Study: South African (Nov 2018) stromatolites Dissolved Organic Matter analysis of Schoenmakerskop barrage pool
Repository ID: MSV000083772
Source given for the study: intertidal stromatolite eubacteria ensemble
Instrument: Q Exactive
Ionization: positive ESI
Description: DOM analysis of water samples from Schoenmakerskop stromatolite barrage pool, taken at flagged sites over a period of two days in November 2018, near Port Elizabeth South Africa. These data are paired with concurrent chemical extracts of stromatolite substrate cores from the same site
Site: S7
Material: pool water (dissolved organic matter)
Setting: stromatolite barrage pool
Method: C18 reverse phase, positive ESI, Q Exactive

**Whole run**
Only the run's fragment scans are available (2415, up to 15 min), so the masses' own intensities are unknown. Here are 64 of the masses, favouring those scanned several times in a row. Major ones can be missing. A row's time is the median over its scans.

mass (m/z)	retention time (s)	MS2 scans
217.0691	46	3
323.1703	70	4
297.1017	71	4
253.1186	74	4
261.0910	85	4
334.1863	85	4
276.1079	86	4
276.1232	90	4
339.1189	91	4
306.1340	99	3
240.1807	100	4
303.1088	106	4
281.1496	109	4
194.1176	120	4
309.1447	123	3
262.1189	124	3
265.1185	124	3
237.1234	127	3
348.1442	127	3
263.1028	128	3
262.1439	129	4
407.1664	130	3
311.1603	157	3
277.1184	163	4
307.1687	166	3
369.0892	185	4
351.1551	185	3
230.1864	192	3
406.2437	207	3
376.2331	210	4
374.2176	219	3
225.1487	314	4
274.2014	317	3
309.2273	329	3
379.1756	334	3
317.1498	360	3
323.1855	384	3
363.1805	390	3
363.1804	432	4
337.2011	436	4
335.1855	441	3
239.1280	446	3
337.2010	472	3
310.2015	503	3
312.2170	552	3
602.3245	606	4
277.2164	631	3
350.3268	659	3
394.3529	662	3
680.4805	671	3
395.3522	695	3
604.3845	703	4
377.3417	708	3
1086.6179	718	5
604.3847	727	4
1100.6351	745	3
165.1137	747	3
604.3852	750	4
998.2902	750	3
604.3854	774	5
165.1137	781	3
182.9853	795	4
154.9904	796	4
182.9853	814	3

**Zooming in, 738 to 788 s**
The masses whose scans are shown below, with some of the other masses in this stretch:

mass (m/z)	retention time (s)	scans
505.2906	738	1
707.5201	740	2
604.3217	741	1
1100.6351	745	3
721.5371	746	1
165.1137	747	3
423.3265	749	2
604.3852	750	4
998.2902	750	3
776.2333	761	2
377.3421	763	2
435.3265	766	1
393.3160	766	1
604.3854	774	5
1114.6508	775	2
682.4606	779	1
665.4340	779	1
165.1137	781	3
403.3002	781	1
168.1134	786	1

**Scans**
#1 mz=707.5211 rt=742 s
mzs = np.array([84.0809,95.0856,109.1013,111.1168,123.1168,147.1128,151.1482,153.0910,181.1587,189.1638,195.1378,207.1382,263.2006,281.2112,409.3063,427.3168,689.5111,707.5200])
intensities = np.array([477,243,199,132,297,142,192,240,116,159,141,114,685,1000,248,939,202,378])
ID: C40H71N2O8+; most likely C40H70N2O8 as [M+H]+. No structure assigned.

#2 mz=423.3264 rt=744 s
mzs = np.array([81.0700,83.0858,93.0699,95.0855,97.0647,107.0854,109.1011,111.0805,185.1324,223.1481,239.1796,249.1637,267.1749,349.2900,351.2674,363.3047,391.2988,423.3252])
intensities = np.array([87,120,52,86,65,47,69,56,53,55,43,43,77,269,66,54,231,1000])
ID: Precursor loses C2H4O2 to 363.3047. C29H43O2+; most likely C29H46O4 as [M+H-2H2O]+. No structure assigned. Likely class: Steroids and steroid derivatives.

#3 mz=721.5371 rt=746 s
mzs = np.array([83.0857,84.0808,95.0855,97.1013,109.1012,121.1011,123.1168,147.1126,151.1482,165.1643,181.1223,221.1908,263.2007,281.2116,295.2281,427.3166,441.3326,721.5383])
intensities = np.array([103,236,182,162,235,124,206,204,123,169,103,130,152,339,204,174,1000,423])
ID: Best formula C41H72N2O8 as [M+H]+; not identified further.

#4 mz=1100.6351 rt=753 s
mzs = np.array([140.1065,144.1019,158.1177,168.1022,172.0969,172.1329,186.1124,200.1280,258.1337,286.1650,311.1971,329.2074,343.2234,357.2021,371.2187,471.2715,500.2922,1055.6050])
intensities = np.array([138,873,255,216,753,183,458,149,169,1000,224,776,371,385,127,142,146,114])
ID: C52H90N7O18+; most likely C52H86N6O18 as [M+NH4]+. No structure assigned. Likely class: Peptidomimetics.

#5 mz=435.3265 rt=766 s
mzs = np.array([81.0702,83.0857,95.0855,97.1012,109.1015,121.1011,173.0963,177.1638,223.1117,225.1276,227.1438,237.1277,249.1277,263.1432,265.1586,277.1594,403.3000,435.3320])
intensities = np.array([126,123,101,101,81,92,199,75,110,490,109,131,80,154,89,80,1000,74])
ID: Precursor loses CH4O to 403.3000. Best ion formula, uncertain: C30H43O2+.

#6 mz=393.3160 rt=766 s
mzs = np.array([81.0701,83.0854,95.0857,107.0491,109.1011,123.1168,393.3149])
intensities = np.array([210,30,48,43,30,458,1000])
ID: Ion formula C28H41O+; adduct and structure open. Likely class: Steroids and steroid derivatives.
Structure candidates for C28H44O3 [M+H-2H2O]+, most likely first:
1alpha,25-dihydroxyvitamin D2, C=C1C(=CC=C2CCCC3(C)C2CCC3C(C)C=CC(C)C(C)(C)O)CC(O)CC1O (0.18)
1alpha,24S-Dihydroxyvitamin D2, C=C1C(=CC=C2CCCC3(C)C2CCC3C(C)C=CC(C)(O)C(C)C)CC(O)CC1O (0.09)
1,25-Dihydroxylumisterol(3), CC(C=CC(C)C(C)(C)O)C1CCC2C3=CC=C4CC(O)CC(O)C4(C)C3CCC21C (0.04)
none of these (0.69)

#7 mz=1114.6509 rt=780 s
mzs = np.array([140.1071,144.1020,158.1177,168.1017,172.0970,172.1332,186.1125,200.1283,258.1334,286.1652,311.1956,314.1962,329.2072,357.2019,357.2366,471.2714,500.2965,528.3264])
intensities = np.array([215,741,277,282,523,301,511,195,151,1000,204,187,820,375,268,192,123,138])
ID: C53H92N7O18+; most likely C53H88N6O18 as [M+NH4]+. No structure assigned. Likely class: Peptidomimetics.

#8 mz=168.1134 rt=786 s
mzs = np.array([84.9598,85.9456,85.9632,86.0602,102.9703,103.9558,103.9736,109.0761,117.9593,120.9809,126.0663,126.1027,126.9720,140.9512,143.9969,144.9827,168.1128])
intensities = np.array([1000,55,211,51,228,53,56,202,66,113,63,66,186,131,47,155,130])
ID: Best ion formula, uncertain: C8H14N3O+. Some main peaks are unassigned, so the spectrum may be mixed.

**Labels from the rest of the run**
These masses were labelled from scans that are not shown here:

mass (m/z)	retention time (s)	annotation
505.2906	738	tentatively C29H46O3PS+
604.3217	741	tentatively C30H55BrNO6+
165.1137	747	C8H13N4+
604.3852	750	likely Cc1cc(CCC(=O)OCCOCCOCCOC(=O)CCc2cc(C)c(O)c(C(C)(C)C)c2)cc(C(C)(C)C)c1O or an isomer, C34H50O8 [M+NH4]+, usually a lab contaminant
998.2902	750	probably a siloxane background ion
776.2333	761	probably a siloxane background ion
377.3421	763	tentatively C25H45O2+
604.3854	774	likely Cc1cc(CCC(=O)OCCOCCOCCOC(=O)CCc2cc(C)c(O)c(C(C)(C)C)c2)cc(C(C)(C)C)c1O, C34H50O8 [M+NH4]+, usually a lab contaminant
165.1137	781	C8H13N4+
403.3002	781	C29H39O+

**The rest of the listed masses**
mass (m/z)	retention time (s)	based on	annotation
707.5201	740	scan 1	probably C40H70N2O8 [M+H]+
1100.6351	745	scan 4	probably C52H86N6O18 [M+NH4]+
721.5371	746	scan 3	probably C41H72N2O8 [M+H]+
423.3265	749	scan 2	probably C29H46O4 [M+H-2H2O]+
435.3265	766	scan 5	tentatively C30H43O2+
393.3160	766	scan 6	C28H41O+
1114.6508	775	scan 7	probably C53H88N6O18 [M+NH4]+
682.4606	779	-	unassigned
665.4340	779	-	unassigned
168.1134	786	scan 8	tentatively C8H14N3O+ (the spectrum may be mixed)